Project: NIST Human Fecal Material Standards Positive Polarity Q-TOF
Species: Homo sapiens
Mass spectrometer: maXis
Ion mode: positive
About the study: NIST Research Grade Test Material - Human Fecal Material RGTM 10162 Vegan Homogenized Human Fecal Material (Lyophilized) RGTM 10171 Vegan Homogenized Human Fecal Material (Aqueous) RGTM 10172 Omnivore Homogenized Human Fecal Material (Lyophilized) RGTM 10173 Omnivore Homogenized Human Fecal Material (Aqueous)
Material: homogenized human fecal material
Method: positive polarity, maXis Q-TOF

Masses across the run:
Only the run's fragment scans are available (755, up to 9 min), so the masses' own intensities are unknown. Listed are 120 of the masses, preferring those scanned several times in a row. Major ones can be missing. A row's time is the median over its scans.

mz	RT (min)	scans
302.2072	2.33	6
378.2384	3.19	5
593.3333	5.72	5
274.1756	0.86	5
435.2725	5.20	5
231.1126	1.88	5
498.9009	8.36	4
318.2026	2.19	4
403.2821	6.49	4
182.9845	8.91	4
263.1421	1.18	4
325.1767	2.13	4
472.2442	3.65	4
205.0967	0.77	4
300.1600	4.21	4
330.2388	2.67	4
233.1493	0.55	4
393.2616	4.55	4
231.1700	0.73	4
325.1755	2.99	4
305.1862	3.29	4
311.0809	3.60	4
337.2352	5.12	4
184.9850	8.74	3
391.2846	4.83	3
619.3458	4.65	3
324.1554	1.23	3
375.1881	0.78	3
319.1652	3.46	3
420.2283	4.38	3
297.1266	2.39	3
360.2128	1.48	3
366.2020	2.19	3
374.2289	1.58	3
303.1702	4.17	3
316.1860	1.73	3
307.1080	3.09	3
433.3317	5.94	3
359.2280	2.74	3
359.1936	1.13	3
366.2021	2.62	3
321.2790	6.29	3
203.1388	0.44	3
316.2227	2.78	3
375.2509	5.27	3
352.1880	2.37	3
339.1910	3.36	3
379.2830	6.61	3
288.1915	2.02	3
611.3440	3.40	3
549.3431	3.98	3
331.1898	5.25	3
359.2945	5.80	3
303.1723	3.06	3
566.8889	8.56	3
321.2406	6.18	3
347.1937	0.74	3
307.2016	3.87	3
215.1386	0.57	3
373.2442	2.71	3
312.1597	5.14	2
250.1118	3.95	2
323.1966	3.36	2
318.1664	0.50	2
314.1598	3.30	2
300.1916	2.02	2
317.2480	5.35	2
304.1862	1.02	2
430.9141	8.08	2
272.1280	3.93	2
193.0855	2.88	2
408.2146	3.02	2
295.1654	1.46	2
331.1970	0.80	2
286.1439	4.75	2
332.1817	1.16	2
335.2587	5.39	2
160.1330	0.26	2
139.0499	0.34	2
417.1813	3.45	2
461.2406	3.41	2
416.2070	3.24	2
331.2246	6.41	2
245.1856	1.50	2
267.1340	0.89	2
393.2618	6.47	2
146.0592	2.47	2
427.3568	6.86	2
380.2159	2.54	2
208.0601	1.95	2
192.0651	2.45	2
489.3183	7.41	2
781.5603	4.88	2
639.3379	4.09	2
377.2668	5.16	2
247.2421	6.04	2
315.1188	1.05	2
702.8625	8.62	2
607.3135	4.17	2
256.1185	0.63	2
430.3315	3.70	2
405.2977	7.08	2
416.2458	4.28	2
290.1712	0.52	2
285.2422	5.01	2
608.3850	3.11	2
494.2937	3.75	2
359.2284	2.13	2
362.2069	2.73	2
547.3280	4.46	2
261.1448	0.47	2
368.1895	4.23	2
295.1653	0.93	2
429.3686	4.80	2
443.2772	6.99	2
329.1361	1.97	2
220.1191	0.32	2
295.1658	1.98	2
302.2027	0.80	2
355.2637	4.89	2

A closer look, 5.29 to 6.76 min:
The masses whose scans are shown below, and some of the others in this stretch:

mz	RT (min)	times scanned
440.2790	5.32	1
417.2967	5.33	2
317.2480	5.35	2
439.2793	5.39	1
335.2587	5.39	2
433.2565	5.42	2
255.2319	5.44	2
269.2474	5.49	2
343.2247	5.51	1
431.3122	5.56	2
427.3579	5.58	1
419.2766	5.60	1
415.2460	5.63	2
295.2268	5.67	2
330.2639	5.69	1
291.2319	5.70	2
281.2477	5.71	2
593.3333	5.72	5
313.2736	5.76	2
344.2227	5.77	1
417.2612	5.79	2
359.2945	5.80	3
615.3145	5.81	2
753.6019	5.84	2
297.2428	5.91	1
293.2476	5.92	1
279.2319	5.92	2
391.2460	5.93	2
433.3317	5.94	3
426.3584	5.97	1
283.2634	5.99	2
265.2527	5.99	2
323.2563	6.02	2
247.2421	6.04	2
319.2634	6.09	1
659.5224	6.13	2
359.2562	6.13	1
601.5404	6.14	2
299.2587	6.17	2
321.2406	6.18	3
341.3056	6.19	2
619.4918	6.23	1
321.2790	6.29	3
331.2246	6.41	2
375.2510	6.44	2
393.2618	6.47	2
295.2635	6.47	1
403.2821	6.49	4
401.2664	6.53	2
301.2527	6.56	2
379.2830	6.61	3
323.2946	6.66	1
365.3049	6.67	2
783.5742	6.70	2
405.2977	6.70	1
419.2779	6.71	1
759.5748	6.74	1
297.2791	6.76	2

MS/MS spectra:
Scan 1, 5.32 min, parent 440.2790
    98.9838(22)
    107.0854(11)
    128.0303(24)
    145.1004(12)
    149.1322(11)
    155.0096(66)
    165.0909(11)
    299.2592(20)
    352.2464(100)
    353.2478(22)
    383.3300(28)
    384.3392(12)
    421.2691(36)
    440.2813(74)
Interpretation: Tentative composition C21H40N2NaO6+. What was isolated is the M+1 isotope of that ion. Estimated probability 0.54.

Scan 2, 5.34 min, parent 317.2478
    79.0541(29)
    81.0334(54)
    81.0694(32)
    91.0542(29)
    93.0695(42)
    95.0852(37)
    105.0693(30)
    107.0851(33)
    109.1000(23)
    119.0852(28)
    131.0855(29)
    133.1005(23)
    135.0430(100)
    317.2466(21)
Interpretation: Ion formula C21H33O2+; adduct and structure open. A better scan would help confirm this. Estimated probability 0.97.
Possible structures for C21H32O2 [M+H]+ (probability): 0.10 CCCCCC(=O)C=CC=CCCCCCCCc1ccco1 (in silico); 0.90 none of these
Fragment ions: 317.2466 precursor; 135.0430 C8H7O2+ loss of C13H26; 133.1005 C10H13+ loss of C11H20O2; 131.0855 C10H11+ loss of C11H22O2; 119.0852 C9H11+ loss of C12H22O2; 109.1000 C8H13+; 107.0851 C8H11+; 105.0693 C8H9+; 95.0852 C7H11+; 93.0695 C7H9+; 91.0542 C7H7+; 81.0694 C6H9+; 81.0334 C5H5O+; 79.0541 C6H7+

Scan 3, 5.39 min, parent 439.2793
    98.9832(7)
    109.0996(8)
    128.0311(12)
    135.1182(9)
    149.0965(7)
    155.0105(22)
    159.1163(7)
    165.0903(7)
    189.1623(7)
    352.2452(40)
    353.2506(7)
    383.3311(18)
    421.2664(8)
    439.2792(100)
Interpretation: Losses from the precursor: H2O to 421.2664. By mass alone: 159.1163 C12H15+, 149.0965 C10H13O+.

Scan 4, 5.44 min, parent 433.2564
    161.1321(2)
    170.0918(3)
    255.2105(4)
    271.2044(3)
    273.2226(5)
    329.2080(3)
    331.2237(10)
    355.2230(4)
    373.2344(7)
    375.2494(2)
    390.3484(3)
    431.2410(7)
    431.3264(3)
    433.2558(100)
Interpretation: Ion C23H38NaO6+, likely [M+Na]+ of C23H38O6; structure open. Estimated probability 0.71.
Fragment ions: 433.2558 precursor; 271.2044 C19H27O+; 255.2105 C19H27+; 161.1321 C12H17+

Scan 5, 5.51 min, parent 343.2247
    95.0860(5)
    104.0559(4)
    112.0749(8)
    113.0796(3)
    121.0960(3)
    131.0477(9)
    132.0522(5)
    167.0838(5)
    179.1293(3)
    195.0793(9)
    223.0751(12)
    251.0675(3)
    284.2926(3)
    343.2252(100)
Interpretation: Tentative composition C22H31O3+.

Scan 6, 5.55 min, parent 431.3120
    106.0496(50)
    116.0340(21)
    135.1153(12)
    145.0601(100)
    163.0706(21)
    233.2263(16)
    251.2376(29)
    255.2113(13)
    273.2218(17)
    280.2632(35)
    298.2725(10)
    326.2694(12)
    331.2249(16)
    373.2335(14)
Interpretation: Tentatively N-3-hydroxy-13-methyl-hexadecanoyl glycyl-serine, CC(C)CCCCCCCCCCCC(O)CC(=O)NCC(=O)NC(CO)C(=O)O or a related isomer (C22H42N2O6, [M+H]+). Estimated probability 0.62. Class: Carboxylic acids and derivatives.
Fragment ions: 373.2335 C18H33N2O6+ loss of C4H10; 331.2249 C21H31O3+; 326.2694 C19H36NO3+ loss of C3H7NO3; 298.2725 C18H36NO2+ loss of C4H7NO4; 280.2632 C18H34NO+ loss of C4H9NO5; 273.2218 C19H29O+; 233.2263 C17H29+ loss of C5H14N2O6; 163.0706 C5H11N2O4+; 145.0601 C5H9N2O3+; 135.1153 C10H15+; 116.0340 C4H6NO3+; 106.0496 C3H8NO3+

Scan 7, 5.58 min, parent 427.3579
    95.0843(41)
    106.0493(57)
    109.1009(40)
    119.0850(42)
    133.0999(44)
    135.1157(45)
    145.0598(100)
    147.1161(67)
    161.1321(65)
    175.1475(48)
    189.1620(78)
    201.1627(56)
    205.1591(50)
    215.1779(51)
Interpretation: Ion formula C29H47O2+; adduct and structure open. Estimated probability 0.96. Class: Prenol lipids. A better scan would help confirm this.
Fragment ions: 215.1779 C16H23+; 201.1627 C15H21+; 189.1620 C14H21+; 175.1475 C13H19+; 161.1321 C12H17+; 147.1161 C11H15+; 135.1157 C10H15+; 133.0999 C10H13+; 119.0850 C9H11+; 109.1009 C8H13+; 95.0843 C7H11+

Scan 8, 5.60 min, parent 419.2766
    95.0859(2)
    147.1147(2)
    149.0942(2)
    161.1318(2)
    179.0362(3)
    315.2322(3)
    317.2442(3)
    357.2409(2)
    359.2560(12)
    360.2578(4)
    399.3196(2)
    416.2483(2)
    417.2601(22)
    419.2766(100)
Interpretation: Ion formula C23H40NaO5+; adduct and structure open. A better scan would help confirm this.

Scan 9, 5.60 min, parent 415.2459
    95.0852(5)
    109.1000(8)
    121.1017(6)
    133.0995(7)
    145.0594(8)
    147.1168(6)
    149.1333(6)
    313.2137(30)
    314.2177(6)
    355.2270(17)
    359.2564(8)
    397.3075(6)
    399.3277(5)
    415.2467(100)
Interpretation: By mass alone: 147.1168 C11H15+, 145.0594 C5H9N2O3+, 121.1017 C9H13+, 109.1000 C8H13+, 95.0852 C7H11+.

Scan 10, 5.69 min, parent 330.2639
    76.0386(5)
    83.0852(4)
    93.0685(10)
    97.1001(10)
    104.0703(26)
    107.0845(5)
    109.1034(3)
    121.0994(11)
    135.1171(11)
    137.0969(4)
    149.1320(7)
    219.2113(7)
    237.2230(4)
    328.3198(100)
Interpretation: Ion formula C18H36NO4+; adduct and structure open. Some main peaks are unassigned, so the spectrum may be mixed.

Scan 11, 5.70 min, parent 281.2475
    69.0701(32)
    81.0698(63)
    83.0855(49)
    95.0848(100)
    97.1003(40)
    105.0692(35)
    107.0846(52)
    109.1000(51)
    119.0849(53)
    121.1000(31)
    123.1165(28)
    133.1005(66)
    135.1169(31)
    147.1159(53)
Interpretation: A weak lead: FA 18:1;O, C18H34O3, [M+H-H2O]+. Estimated probability 0.56.
Fragment ions: 147.1159 C11H15+; 135.1169 C10H15+ loss of C8H18O2; 133.1005 C10H13+; 123.1165 C9H15+ loss of C9H18O2; 121.1000 C9H13+ loss of C9H20O2; 119.0849 C9H11+; 109.1000 C8H13+ loss of C10H20O2; 107.0846 C8H11+ loss of C10H22O2; 105.0692 C8H9+; 97.1003 C7H13+ loss of C11H20O2; 95.0848 C7H11+ loss of C11H22O2; 83.0855 C6H11+ loss of C12H22O2; 81.0698 C6H9+; 69.0701 C5H9+

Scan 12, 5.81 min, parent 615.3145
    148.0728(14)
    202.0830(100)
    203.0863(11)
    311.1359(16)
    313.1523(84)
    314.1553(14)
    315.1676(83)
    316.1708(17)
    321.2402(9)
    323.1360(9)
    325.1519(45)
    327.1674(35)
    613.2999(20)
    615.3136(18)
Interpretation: Tentatively Urobilinogen, CCC1=C(C)C(Cc2[nH]c(Cc3[nH]c(CC4NC(=O)C(C)=C4CC)c(C)c3CCC(=O)O)c(CCC(=O)O)c2C)NC1=O or a related isomer (C33H44N4O6, [M+Na]+). Estimated probability 0.51.
Possible structures for C33H44N4O6 [M+Na]+ (probability): 0.33 Urobilinogen, CCC1=C(C)C(Cc2[nH]c(Cc3[nH]c(CC4NC(=O)C(C)=C4CC)c(C)c3CCC(=O)O)c(CCC(=O)O)c2C)NC1=O; 0.16 CCC1=C(C)C(Cc2[nH]c(Cc3[nH]c(CC4NC(=O)C(CC)=C4C)c(C)c3CCC(=O)O)c(CCC(=O)O)c2C)NC1=O; 0.51 none of these
Fragment ions: 615.3136 precursor; 202.0830 C10H13NNaO2+; 148.0728 C7H11NNaO+

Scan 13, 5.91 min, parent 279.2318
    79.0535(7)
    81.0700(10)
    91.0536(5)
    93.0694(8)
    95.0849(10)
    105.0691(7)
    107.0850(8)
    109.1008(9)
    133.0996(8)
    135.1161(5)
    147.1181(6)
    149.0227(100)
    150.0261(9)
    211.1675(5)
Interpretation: Ion formula C18H31O2+; adduct and structure open. A better scan would help confirm this. Some main peaks are unassigned, so the spectrum may be mixed.

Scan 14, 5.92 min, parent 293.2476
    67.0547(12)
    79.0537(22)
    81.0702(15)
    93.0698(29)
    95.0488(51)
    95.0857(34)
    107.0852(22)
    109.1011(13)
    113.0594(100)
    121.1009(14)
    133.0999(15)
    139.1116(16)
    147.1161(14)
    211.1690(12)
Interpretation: Ion C19H33O2+, likely [M+H]+ of C19H32O2; structure open. Estimated probability 0.71.
Fragment ions: 211.1690 C13H23O2+ loss of C6H10; 147.1161 C11H15+ loss of C8H18O2; 139.1116 C9H15O+ loss of C10H18O; 133.0999 C10H13+ loss of C9H20O2; 121.1009 C9H13+ loss of C10H20O2; 113.0594 C6H9O2+ loss of C13H24; 109.1011 C8H13+ loss of C11H20O2; 107.0852 C8H11+ loss of C11H22O2; 95.0857 C7H11+ loss of C12H22O2; 95.0488 C6H7O+ loss of C13H26O; 93.0698 C7H9+; 81.0702 C6H9+; 79.0537 C6H7+; 67.0547 C5H7+

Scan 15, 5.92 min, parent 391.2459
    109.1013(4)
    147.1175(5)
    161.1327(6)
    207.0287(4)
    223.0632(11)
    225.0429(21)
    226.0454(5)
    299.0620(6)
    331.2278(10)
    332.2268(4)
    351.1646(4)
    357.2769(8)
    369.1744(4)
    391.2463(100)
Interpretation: By mass alone: 161.1327 C12H17+, 109.1013 C8H13+.

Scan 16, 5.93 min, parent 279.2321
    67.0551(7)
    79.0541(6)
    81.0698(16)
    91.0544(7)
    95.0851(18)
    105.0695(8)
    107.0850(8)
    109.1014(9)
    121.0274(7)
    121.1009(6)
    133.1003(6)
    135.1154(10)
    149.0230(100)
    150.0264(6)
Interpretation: Tentative composition C18H31O2+. Some main peaks are unassigned, so the spectrum may be mixed.

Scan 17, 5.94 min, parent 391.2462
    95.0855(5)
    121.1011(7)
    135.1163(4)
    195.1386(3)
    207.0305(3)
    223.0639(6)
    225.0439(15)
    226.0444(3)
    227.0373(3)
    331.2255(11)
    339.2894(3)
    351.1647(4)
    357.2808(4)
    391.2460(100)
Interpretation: Tentative composition C21H36NaO5+. A better scan would help confirm this.

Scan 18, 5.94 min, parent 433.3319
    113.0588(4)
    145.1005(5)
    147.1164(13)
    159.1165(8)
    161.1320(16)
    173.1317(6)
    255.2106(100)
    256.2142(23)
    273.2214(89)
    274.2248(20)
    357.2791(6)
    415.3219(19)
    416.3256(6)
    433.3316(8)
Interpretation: Tentatively Barbourgenin, CC1C2C(CC3C4CCC5CC(O)CCC5(C)C4CCC32C)OC12CCC(CO)CO2 or a related isomer (C27H44O4, [M+H]+). Estimated probability 0.50.
Fragment ions: 433.3316 precursor; 357.2791 C24H37O2+ loss of C3H8O2; 273.2214 C19H29O+ loss of C8H16O3; 255.2106 C19H27+ loss of C8H18O4; 173.1317 C13H17+; 161.1320 C12H17+; 159.1165 C12H15+; 147.1164 C11H15+; 145.1005 C11H13+

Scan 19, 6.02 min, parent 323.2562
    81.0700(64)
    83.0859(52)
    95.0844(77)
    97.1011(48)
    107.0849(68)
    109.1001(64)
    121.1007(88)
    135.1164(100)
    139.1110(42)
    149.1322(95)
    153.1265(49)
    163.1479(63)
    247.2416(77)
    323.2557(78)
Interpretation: Tentative composition C20H35O3+. Estimated probability 0.76.
Fragment ions: 323.2557 precursor; 247.2416 C18H31+ loss of C2H4O3; 163.1479 C12H19+ loss of C8H16O3; 153.1265 C10H17O+ loss of C10H18O2; 149.1322 C11H17+ loss of C9H18O3; 139.1110 C9H15O+ loss of C11H20O2; 135.1164 C10H15+ loss of C10H20O3; 121.1007 C9H13+; 109.1001 C8H13+; 107.0849 C8H11+; 97.1011 C7H13+; 95.0844 C7H11+; 83.0859 C6H11+; 81.0700 C6H9+

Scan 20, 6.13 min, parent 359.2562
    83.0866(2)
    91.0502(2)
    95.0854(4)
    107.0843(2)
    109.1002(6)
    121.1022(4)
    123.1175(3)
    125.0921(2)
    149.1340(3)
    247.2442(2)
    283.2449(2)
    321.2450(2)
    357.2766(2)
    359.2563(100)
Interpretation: Tentative composition C21H36NaO3+. Another ion of the same compound would help confirm this.

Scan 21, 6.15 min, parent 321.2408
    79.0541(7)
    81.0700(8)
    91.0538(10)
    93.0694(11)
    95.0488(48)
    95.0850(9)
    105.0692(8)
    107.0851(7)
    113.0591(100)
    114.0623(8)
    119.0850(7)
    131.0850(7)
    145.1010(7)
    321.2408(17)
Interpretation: Ion formula C18H34NaO3+; adduct and structure open. Estimated probability 0.95. Class: Fatty Acyls. Another ion of the same compound would help confirm this.
Fragment ions: 321.2408 precursor; 145.1010 C11H13+; 131.0850 C10H11+; 119.0850 C9H11+; 113.0591 C6H9O2+; 107.0851 C8H11+; 105.0692 C8H9+; 95.0850 C7H11+; 95.0488 C6H7O+; 93.0694 C7H9+; 91.0538 C7H7+; 81.0700 C6H9+; 79.0541 C6H7+

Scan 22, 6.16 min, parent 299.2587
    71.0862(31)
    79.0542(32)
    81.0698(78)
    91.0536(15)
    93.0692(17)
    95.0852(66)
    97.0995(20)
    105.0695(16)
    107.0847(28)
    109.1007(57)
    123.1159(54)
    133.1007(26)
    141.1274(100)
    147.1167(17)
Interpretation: Tentatively 10-Oxooctadecanoic acid, CCCCCCCCC(=O)CCCCCCCCC(=O)O (C18H34O3, [M+H]+). Estimated probability 0.65. Class: Fatty Acyls.
Possible structures for C18H34O3 [M+H]+ (probability): 0.65 10-Oxooctadecanoic acid, CCCCCCCCC(=O)CCCCCCCCC(=O)O; 0.35 none of these
Fragment ions: 147.1167 C11H15+; 141.1274 C9H17O+ loss of C9H18O2; 133.1007 C10H13+; 123.1159 C9H15+ loss of C9H20O3; 109.1007 C8H13+ loss of C10H22O3; 107.0847 C8H11+; 105.0695 C8H9+; 95.0852 C7H11+; 93.0692 C7H9+; 91.0536 C7H7+; 81.0698 C6H9+; 79.0542 C6H7+; 71.0862 C5H11+

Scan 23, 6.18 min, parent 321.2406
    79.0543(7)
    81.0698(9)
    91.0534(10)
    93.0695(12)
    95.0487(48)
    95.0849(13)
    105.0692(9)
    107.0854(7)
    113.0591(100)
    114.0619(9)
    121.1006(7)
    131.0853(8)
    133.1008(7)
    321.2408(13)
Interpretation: Elutes with scan 22, and the two masses fit one molecule, C18H34O3, as [M+H]+ there and [M+Na]+ here. The ion is then C18H34NaO3+.
Fragment ions: 321.2408 precursor; 133.1008 C10H13+; 131.0853 C10H11+; 121.1006 C9H13+; 113.0591 C6H9O2+; 107.0854 C8H11+; 105.0692 C8H9+; 95.0849 C7H11+; 95.0487 C6H7O+; 93.0695 C7H9+; 91.0534 C7H7+; 81.0698 C6H9+; 79.0543 C6H7+

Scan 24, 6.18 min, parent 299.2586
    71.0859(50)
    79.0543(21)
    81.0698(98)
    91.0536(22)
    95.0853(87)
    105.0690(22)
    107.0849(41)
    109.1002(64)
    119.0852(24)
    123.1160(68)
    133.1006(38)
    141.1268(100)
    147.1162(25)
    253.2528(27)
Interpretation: Tentatively 10-Oxooctadecanoic acid, CCCCCCCCC(=O)CCCCCCCCC(=O)O (C18H34O3, [M+H]+). Estimated probability 0.65.
Possible structures for C18H34O3 [M+H]+ (probability): 0.65 10-Oxooctadecanoic acid, CCCCCCCCC(=O)CCCCCCCCC(=O)O; 0.35 none of these
Fragment ions: 253.2528 C17H33O+ loss of CH2O2; 147.1162 C11H15+; 141.1268 C9H17O+ loss of C9H18O2; 133.1006 C10H13+; 123.1160 C9H15+ loss of C9H20O3; 119.0852 C9H11+; 109.1002 C8H13+ loss of C10H22O3; 107.0849 C8H11+; 105.0690 C8H9+; 95.0853 C7H11+; 91.0536 C7H7+; 81.0698 C6H9+; 79.0543 C6H7+; 71.0859 C5H11+

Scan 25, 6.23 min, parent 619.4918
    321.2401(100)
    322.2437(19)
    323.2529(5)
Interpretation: Elutes with scan 22, and the two masses fit one molecule, C18H34O3, as [M+H]+ there and [2M+Na]+ here. The ion is then C36H68NaO6+.
Fragment ions: 323.2529 C18H36NaO3+

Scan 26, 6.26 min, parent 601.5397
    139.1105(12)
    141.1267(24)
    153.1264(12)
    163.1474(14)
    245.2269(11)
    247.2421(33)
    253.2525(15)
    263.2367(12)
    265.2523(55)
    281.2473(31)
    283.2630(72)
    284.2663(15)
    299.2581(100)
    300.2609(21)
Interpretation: Tentative composition C36H73O6+. Estimated probability 0.65. Class: Fatty Acyls.
Fragment ions: 299.2581 C18H35O3+; 283.2630 C18H35O2+; 281.2473 C18H33O2+; 265.2523 C18H33O+; 263.2367 C18H31O+; 253.2525 C17H33O+; 247.2421 C18H31+; 245.2269 C18H29+; 163.1474 C12H19+; 153.1264 C10H17O+; 141.1267 C9H17O+; 139.1105 C9H15O+

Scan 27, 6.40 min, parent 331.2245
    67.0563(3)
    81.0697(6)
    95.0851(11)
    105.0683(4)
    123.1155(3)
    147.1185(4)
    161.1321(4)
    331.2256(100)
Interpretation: By mass alone: 161.1321 C12H17+, 123.1155 C9H15+, 95.0851 C7H11+, 81.0697 C6H9+. Candidate ion formulas, none certain: C21H31O3+, score 0.22; C19H32NaO3+, score 0.18.

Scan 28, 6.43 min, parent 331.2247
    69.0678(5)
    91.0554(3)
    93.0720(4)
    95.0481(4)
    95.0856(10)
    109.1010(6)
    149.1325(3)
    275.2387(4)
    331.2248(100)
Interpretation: Ion C19H32NaO3+, likely [M+Na]+ of C19H32O3; structure open. Another ion of the same compound would help confirm this. Estimated probability 0.74.
Fragment ions: 331.2248 precursor; 149.1325 C11H17+ loss of C8H15NaO3; 109.1010 C8H13+; 95.0856 C7H11+; 95.0481 C6H7O+

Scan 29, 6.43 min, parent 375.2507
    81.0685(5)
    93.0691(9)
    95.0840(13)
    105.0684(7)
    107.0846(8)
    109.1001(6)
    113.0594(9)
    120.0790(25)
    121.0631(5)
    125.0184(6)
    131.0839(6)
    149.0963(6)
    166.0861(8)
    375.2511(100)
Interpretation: By mass alone: 149.0963 C10H13O+, 109.1001 C8H13+, 107.0846 C8H11+, 93.0691 C7H9+. Candidate ion formulas, none certain: C18H35N2O6+, score 0.08.

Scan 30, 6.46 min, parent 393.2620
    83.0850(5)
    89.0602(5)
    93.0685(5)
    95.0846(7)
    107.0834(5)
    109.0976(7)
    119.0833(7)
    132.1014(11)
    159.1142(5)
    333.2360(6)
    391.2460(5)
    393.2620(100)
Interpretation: Tentative composition C21H38NaO5+. A better scan would help confirm this. Estimated probability 0.68.
Possible structures for C21H38O5 [M+Na]+ (probability): 0.07 1,4r-diacetoxy-2r-hydroxy-n-heptadeca-16-ene, C=CCCCCCCCCCCCC(CC(O)COC(C)=O)OC(C)=O; 0.03 1,2r-diacetoxy-4r-hydroxy-n-heptadeca-16-ene, C=CCCCCCCCCCCCC(O)CC(COC(C)=O)OC(C)=O; 0.90 none of these
Fragment ions: 393.2620 precursor; 333.2360 C19H34NaO3+ loss of C2H4O2; 95.0846 C7H11+; 93.0685 C7H9+; 83.0850 C6H11+

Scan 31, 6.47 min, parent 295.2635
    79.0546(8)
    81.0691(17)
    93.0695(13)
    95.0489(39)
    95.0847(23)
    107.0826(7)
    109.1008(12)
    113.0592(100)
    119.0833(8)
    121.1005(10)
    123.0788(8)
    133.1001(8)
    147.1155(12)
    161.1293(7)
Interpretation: Ion C19H35O2+, likely [M+H]+ of C19H34O2; structure open. Estimated probability 0.71.
Fragment ions: 147.1155 C11H15+; 133.1001 C10H13+; 123.0788 C8H11O+ loss of C11H24O; 121.1005 C9H13+ loss of C10H22O2; 113.0592 C6H9O2+ loss of C13H26; 109.1008 C8H13+ loss of C11H22O2; 95.0847 C7H11+; 95.0489 C6H7O+; 93.0695 C7H9+; 81.0691 C6H9+; 79.0546 C6H7+

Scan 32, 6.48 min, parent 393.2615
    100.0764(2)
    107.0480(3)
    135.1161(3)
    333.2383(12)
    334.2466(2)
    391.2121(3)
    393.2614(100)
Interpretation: Tentative composition C21H38NaO5+. A better scan would help confirm this. Estimated probability 0.69.
Possible structures for C21H38O5 [M+Na]+ (probability): 0.07 1,4r-diacetoxy-2r-hydroxy-n-heptadeca-16-ene, C=CCCCCCCCCCCCC(CC(O)COC(C)=O)OC(C)=O; 0.03 1,2r-diacetoxy-4r-hydroxy-n-heptadeca-16-ene, C=CCCCCCCCCCCCC(O)CC(COC(C)=O)OC(C)=O; 0.90 none of these
Fragment ions: 393.2614 precursor; 333.2383 C19H34NaO3+ loss of C2H4O2; 135.1161 C10H15+; 107.0480 C7H7O+

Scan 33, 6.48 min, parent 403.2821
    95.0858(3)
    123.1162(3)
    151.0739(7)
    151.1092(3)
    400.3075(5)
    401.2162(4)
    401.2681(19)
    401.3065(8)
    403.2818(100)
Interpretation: Tentative composition C23H40NaO4+. A better scan would help confirm this.

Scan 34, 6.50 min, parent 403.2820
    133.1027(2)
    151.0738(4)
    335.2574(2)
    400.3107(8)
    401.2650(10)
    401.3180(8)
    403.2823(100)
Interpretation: Tentative composition C23H40NaO4+. A better scan would help confirm this.

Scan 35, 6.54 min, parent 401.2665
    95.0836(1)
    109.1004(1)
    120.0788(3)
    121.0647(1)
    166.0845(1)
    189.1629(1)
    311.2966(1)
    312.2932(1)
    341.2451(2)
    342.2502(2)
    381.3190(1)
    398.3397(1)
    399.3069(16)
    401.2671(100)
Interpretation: Losses from the precursor: C2H4O2 to 341.2451. By mass alone: 121.0647 C8H9O+, 109.1004 C8H13+.

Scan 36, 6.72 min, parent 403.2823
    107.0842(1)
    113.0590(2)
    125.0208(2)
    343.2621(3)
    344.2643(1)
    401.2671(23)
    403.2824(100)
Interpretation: Tentative composition C23H40NaO4+. A better scan would help confirm this.

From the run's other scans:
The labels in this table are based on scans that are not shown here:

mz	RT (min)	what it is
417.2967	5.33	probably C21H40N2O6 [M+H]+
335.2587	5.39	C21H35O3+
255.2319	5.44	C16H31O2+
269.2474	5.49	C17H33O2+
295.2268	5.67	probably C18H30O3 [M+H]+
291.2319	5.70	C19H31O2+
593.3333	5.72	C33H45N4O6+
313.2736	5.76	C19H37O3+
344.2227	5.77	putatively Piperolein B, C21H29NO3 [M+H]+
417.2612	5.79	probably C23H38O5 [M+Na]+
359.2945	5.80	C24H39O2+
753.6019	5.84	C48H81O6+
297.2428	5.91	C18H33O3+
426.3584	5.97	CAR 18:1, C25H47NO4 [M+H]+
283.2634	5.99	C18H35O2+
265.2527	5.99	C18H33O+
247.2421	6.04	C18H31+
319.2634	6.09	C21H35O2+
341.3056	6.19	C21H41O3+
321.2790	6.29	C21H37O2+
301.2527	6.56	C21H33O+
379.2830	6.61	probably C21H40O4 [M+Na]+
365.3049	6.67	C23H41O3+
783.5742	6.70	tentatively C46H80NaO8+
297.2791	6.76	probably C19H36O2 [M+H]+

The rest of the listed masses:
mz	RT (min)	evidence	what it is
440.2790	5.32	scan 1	perhaps an isotope peak of C21H40N2NaO6+
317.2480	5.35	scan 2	probably C21H33O2+
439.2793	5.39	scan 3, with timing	probably [M+Na]+ of the molecule that gives 417.2967 (C21H40N2O6)
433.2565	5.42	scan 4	probably C23H38O6 [M+Na]+
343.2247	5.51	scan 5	tentatively C22H31O3+
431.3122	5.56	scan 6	tentatively N-3-hydroxy-13-methyl-hexadecanoyl glycyl-serine or an isomer, C22H42N2O6 [M+H]+
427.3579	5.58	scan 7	probably C29H47O2+
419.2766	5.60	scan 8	probably C23H40NaO5+
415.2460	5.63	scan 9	unassigned
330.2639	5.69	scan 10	probably C18H36NO4+ (the spectrum may be mixed)
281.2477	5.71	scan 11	tentatively FA 18:1;O, C18H34O3 [M+H-H2O]+
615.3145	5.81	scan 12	tentatively Urobilinogen or an isomer, C33H44N4O6 [M+Na]+
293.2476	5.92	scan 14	probably C19H32O2 [M+H]+
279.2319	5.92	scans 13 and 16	probably C18H31O2+ (the spectrum may be mixed)
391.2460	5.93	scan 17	tentatively C21H36NaO5+
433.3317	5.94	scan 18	tentatively Barbourgenin or an isomer, C27H44O4 [M+H]+
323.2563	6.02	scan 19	tentatively C20H35O3+
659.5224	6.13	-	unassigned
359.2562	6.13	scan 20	tentatively C21H36NaO3+
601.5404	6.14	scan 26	tentatively C36H73O6+
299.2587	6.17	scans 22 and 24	tentatively 10-Oxooctadecanoic acid, C18H34O3 [M+H]+
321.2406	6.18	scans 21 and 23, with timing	probably [M+Na]+ of the molecule that gives 299.2587 (tentatively 10-Oxooctadecanoic acid)
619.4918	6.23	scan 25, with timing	probably [2M+Na]+ of the molecule that gives 299.2587 (tentatively 10-Oxooctadecanoic acid)
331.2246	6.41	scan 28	probably C19H32O3 [M+Na]+
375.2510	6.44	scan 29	unassigned
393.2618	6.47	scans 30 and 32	tentatively C21H38NaO5+
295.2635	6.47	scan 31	probably C19H34O2 [M+H]+
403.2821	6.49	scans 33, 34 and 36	tentatively C23H40NaO4+
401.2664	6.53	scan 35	unassigned
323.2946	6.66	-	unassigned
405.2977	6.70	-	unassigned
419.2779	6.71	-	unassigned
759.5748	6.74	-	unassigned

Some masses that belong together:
- At 5.33 min, 2 masses probably come from one molecule, C21H40N2O6: 417.2967 [M+H]+ and 439.2793 [M+Na]+.
- At 6.17 min, 3 masses probably come from one molecule, tentatively 10-Oxooctadecanoic acid (C18H34O3): 299.2587 [M+H]+, 321.2406 [M+Na]+ and 619.4918 [2M+Na]+.